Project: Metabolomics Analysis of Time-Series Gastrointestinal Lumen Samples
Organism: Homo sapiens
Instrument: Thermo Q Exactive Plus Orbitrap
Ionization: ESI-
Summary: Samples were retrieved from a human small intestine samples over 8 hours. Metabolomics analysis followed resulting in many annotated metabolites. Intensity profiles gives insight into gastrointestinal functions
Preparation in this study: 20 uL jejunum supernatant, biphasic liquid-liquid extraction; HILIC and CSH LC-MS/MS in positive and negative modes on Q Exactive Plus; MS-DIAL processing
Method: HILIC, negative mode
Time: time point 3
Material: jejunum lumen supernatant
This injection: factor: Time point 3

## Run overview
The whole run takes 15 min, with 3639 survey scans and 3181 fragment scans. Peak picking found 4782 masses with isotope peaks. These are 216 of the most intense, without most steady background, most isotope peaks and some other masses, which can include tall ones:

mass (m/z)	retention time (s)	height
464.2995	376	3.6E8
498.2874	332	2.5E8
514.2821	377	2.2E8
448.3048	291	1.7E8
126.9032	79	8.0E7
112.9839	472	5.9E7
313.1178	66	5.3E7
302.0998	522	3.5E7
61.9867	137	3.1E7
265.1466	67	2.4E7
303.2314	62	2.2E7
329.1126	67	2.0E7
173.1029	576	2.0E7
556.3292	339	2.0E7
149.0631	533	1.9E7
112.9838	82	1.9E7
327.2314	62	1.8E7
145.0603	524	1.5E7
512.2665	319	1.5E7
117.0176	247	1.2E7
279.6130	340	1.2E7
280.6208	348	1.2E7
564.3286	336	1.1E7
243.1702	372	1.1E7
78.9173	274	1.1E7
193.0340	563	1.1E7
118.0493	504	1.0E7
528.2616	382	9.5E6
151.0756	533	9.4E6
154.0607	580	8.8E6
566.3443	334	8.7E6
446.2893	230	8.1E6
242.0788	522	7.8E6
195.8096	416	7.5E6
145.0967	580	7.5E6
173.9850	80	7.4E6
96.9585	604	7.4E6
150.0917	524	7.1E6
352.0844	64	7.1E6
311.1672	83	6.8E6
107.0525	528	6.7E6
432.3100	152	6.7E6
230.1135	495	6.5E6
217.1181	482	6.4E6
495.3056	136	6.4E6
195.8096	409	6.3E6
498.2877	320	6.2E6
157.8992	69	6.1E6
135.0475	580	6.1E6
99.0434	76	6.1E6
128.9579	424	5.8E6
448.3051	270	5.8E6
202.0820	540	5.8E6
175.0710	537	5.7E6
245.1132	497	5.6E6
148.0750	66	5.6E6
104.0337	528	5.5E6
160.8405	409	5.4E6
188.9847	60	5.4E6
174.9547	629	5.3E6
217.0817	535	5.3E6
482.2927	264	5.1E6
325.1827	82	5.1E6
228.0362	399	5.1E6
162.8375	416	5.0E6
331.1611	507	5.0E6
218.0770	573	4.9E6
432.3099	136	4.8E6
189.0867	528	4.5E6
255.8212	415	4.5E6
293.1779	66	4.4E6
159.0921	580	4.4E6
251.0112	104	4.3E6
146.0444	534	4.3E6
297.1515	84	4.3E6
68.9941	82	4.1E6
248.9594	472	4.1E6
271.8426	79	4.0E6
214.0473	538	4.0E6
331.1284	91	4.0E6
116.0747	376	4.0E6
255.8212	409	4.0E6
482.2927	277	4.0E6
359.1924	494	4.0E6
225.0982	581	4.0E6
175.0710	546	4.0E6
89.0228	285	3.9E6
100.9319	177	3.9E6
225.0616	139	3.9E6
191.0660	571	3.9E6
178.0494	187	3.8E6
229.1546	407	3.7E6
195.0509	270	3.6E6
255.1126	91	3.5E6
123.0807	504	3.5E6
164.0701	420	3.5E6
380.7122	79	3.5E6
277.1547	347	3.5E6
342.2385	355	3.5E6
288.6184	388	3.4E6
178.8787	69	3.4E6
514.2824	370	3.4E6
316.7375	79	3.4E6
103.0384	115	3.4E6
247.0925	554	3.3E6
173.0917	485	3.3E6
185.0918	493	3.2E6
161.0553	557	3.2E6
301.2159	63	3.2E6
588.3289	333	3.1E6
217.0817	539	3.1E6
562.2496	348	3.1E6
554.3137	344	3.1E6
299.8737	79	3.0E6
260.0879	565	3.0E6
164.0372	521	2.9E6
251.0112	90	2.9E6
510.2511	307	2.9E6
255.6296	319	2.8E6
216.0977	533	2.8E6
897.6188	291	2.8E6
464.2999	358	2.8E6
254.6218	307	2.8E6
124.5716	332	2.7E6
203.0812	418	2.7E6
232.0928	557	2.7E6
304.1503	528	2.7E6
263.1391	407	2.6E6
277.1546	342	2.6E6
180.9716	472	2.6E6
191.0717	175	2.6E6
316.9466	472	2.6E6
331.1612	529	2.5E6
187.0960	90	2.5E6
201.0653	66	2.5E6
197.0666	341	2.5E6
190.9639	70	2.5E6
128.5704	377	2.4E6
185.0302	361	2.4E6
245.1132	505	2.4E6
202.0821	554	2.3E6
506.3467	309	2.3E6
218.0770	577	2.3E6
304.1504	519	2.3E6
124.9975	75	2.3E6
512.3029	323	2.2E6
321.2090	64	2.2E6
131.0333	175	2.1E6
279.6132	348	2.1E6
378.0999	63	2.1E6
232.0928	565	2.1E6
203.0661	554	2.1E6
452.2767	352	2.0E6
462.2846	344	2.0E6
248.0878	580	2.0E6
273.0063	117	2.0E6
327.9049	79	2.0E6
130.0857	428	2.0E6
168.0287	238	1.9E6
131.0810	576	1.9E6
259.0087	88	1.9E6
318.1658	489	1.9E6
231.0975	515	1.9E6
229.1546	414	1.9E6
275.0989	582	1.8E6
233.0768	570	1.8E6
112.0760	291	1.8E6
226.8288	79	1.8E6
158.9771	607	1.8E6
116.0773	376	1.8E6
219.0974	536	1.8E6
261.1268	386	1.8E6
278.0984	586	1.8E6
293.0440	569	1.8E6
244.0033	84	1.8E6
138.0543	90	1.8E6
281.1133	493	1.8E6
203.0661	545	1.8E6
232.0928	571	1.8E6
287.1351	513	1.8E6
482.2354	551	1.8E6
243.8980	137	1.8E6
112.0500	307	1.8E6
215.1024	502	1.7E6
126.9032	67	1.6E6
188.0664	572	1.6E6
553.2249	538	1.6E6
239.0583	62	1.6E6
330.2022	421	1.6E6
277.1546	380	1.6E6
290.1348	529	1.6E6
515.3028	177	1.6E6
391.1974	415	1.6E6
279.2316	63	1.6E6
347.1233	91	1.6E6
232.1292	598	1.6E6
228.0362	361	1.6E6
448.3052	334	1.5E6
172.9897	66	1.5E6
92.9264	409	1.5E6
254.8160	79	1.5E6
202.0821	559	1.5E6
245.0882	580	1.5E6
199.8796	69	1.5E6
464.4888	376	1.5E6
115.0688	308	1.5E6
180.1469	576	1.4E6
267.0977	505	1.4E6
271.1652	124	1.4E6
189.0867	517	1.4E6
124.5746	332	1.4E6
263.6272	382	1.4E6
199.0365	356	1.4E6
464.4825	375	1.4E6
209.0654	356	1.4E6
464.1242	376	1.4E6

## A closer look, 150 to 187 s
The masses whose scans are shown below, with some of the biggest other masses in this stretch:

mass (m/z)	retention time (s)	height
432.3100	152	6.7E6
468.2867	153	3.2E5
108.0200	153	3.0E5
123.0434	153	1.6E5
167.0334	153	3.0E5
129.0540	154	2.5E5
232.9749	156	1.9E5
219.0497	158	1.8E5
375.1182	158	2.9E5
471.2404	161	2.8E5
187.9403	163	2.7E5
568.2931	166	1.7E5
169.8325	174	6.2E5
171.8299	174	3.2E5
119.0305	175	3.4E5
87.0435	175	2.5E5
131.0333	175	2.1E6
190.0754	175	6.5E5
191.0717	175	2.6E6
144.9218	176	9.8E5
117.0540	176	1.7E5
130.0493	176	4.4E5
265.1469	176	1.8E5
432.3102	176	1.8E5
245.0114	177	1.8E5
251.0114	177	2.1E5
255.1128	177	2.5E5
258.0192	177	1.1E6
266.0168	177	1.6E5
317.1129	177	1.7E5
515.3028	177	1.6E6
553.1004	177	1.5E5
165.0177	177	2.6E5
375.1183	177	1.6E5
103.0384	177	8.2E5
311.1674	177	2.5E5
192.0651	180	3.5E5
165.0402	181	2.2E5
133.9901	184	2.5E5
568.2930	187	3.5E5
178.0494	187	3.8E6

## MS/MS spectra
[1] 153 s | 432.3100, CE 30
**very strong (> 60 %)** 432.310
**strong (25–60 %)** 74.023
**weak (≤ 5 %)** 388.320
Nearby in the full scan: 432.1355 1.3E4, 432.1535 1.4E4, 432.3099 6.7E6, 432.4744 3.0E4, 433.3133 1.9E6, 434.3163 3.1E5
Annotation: The ion is C26H42NO4-. Likely class: Steroids and steroid derivatives. Possibly formed in the source.

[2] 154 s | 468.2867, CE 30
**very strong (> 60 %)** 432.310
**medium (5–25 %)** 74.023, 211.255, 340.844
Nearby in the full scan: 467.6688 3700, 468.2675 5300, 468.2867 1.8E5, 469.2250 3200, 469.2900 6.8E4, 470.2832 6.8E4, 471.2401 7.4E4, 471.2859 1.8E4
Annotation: Fragment formulas: 432.310 C26H42NO4-, 74.023 C2H4NO2-. Tentatively Glycolithocholic acid, CC(CCC(=O)NCC(=O)O)C1CCC2C3CCC4CC(O)CCC4(C)C3CCC12C (C26H43NO4, [M+Cl]-). Likely class: Steroids and steroid derivatives.
Structure candidates for C26H43NO4 [M+Cl]-, most likely first: Glycolithocholic acid, CC(CCC(=O)NCC(=O)O)C1CCC2C3CCC4CC(O)CCC4(C)C3CCC12C, p=0.66 | not listed, p=0.34

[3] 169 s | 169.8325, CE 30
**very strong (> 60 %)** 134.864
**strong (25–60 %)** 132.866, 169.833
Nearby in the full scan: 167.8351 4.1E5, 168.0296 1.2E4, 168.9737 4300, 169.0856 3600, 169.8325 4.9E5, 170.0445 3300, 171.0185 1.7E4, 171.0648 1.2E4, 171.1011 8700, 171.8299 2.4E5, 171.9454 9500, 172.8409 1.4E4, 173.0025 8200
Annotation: Reads as inorganic or metal-containing ion. A better scan would help confirm this.

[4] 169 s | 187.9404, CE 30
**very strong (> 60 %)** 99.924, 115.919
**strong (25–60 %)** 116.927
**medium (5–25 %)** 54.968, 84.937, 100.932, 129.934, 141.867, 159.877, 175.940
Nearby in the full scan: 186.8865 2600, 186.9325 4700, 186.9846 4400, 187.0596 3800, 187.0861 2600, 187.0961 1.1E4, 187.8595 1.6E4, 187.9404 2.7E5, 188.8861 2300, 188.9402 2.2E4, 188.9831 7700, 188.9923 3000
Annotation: Reads as inorganic or metal-containing ion.

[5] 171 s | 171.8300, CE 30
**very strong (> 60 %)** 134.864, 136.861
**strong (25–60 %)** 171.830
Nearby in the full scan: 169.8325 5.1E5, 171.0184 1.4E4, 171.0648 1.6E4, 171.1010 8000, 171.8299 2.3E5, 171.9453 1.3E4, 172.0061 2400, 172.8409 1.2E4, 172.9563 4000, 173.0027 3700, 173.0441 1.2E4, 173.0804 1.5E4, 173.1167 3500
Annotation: Reads as inorganic or metal-containing ion. A better scan would help confirm this.

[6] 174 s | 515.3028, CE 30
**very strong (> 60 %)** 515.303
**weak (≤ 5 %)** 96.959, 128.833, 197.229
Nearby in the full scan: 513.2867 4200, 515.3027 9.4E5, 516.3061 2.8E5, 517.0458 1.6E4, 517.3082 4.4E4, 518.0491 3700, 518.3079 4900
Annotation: Ion C27H47O7S-, likely [M-H]- of C27H48O7S; structure open.

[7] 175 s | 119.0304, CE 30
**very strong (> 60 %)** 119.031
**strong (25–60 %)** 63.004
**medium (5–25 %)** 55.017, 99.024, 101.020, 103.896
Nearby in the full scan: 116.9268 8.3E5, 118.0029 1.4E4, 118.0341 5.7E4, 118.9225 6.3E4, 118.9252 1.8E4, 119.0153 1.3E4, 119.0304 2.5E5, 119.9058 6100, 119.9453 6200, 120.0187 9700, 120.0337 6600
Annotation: Peaks explained: 101.020 C5H3F2-, 63.004 C2HF2-. Formula only (level 4): C5H6F2O, [M-H]-.

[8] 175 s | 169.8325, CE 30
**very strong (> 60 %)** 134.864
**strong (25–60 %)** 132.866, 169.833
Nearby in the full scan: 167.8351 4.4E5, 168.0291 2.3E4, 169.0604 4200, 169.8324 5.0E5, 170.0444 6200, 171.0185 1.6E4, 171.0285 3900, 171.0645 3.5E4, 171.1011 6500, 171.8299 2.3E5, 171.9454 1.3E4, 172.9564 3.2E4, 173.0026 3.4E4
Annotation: Reads as inorganic or metal-containing ion. A better scan would help confirm this.

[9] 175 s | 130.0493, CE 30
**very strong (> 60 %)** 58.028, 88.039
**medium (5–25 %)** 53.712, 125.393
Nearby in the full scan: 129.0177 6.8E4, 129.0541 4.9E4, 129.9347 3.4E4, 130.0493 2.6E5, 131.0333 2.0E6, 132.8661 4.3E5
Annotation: Fragment formulas: 88.039 C3H6NO2-, 58.028 C2H4NO-. Tentatively N-Acetyl-beta-alanine, CC(=O)NCCC(=O)O (C5H9NO3, [M-H]-).
Structure candidates for C5H9NO3 [M-H]-, most likely first: N-Acetyl-beta-alanine, CC(=O)NCCC(=O)O, p=0.67 | N-acetylalanine, CC(=O)NC(C)C(=O)O, p=0.03 | not listed, p=0.30

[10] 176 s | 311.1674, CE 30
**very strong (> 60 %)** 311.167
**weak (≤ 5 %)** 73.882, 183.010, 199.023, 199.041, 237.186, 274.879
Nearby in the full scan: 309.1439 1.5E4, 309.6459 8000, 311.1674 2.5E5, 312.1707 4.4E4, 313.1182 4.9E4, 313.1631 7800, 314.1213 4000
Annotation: Fragment formulas: 199.041 C9H11O3S-, 183.010 C8H7O3S-. Best ion formula, uncertain: C17H27O3S-.
Structure candidates for C17H28O3S [M-H]-, most likely first: C11-LAS, CCCCCCC(CCCC)c1ccc(S(=O)(=O)O)cc1, p=0.20 | 4-undecan-3-ylbenzenesulfonic acid, CCCCCCCCC(CC)c1ccc(S(=O)(=O)O)cc1, p=0.08 | not listed, p=0.72

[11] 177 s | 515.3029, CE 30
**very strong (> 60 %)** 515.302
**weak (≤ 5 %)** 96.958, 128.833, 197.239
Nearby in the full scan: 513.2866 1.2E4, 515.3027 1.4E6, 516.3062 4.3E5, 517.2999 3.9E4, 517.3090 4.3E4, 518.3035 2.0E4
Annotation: Best ion formula, uncertain: C27H47O7S-.

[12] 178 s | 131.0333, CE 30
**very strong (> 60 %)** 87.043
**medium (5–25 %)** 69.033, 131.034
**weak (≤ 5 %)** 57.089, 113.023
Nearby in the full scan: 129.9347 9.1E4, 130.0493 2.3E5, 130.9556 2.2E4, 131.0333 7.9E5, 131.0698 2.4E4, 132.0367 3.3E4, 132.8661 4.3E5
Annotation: Fragments: 87.043 C4H7O2-, 69.033 C4H5O-. Tentatively Glutaric acid, O=C(O)CCCC(=O)O (C5H8O4, [M-H]-).
Structure candidates for C5H8O4 [M-H]-, most likely first: Glutaric acid, O=C(O)CCCC(=O)O, p=0.65 | Methylsuccinic acid, CC(CC(=O)O)C(=O)O, p=0.04 | 2-hydroxy-2-methyl-3-oxobutanoic acid, CC(=O)C(C)(O)C(=O)O, p=0.03 | not listed, p=0.28

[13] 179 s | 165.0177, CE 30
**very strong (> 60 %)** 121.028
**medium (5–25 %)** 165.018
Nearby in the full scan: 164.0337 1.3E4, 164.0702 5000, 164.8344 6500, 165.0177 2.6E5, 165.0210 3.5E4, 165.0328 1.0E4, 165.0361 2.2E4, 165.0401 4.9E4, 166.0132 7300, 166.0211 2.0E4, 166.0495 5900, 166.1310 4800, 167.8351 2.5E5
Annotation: Ion C8H5O4-, likely [M-H]- of C8H6O4; structure open.

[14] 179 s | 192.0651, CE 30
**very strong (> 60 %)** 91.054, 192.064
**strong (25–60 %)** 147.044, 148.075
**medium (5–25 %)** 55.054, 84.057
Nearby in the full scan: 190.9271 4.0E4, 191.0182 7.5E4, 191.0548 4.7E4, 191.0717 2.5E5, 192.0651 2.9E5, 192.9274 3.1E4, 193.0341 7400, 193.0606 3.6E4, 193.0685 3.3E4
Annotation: [M-H]- of C10H11NO3, probably N-Formyl-phenylalanine, O=CNC(Cc1ccccc1)C(=O)O.
Structure candidates for C10H11NO3 [M-H]-, most likely first: N-Formyl-phenylalanine, O=CNC(Cc1ccccc1)C(=O)O, p=0.78 | not listed, p=0.22

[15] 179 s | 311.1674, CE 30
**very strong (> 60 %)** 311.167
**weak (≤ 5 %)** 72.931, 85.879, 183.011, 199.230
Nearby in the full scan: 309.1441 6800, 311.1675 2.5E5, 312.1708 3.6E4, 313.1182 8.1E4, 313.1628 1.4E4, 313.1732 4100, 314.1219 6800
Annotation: Best ion formula, uncertain: C17H27O3S-.

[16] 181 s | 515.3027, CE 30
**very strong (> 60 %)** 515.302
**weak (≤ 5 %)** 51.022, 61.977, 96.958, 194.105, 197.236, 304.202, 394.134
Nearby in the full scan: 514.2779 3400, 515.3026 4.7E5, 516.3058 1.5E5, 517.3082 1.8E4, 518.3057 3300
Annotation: The ion is C27H47O7S-. A better scan would help confirm this.

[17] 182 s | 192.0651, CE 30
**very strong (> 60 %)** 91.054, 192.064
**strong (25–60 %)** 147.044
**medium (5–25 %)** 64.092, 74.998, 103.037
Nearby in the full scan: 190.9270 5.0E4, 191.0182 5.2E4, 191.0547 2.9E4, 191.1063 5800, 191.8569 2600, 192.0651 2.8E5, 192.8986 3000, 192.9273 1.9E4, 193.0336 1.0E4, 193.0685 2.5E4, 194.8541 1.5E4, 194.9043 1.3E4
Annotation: Fragment formulas: 147.044 C9H7O2-, 91.054 C7H7-. Ion C10H10NO3-, likely [M-H]- of C10H11NO3; structure open.
Structure candidates for C10H11NO3 [M-H]-, most likely first: N-Formyl-phenylalanine, O=CNC(Cc1ccccc1)C(=O)O, p=0.41 | 4-Methylhippuric acid, Cc1ccc(C(=O)NCC(=O)O)cc1, p=0.13 | 3-Methylhippuric acid, Cc1cccc(C(=O)NCC(=O)O)c1, p=0.11 | not listed, p=0.35

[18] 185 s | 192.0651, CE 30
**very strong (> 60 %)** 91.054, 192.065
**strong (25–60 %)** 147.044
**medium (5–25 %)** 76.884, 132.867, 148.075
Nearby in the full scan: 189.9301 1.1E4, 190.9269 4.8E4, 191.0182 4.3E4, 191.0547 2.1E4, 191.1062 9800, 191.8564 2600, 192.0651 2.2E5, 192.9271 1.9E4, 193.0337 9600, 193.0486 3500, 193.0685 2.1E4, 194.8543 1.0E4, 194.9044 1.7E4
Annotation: Peaks explained: 147.044 C9H7O2-, 91.054 C7H7-. [M-H]- of C10H11NO3, probably N-Formyl-phenylalanine, O=CNC(Cc1ccccc1)C(=O)O.
Structure candidates for C10H11NO3 [M-H]-, most likely first: N-Formyl-phenylalanine, O=CNC(Cc1ccccc1)C(=O)O, p=0.78 | not listed, p=0.22

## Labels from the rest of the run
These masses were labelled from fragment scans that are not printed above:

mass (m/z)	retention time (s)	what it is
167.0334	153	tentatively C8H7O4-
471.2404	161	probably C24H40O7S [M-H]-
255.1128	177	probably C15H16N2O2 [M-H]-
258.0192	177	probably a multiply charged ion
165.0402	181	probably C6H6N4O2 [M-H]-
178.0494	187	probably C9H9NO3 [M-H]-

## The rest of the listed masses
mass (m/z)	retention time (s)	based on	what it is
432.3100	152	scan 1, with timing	probably [M-H]- of the molecule that gives 468.2867 (tentatively Glycolithocholic acid)
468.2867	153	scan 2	tentatively Glycolithocholic acid, C26H43NO4 [M+Cl]-
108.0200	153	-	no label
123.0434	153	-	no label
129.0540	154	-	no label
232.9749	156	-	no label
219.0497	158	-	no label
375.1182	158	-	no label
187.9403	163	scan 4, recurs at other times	probably an inorganic or metal-containing ion (perhaps background, or a peak's tail)
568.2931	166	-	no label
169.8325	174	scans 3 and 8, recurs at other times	probably an inorganic or metal-containing ion (perhaps background, or a peak's tail)
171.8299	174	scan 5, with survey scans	probably an isotope peak of 169.8325
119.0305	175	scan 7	probably C5H6F2O [M-H]-
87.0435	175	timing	probably an in-source fragment of the molecule that gives 131.0333 (tentatively Glutaric acid)
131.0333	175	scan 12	tentatively Glutaric acid, C5H8O4 [M-H]-
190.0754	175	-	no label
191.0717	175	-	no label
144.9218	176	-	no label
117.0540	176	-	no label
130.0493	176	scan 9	tentatively N-Acetyl-beta-alanine, C5H9NO3 [M-H]-
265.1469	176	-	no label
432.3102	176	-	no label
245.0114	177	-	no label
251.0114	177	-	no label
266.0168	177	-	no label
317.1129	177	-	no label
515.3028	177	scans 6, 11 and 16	probably C27H48O7S [M-H]-
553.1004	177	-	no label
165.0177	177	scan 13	probably C8H6O4 [M-H]-
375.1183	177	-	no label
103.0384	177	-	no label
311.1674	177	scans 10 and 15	tentatively C17H27O3S-
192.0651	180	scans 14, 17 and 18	likely N-Formyl-phenylalanine, C10H11NO3 [M-H]-
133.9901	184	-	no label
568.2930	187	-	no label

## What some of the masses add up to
- At 153 s, 2 masses probably come from one molecule, tentatively Glycolithocholic acid (C26H43NO4): 468.2867 [M+Cl]- and 432.3100 [M-H]-.
- At 175 s, 2 masses probably come from one molecule, tentatively Glutaric acid (C5H8O4): 131.0333 [M-H]- and 87.0435 fragment.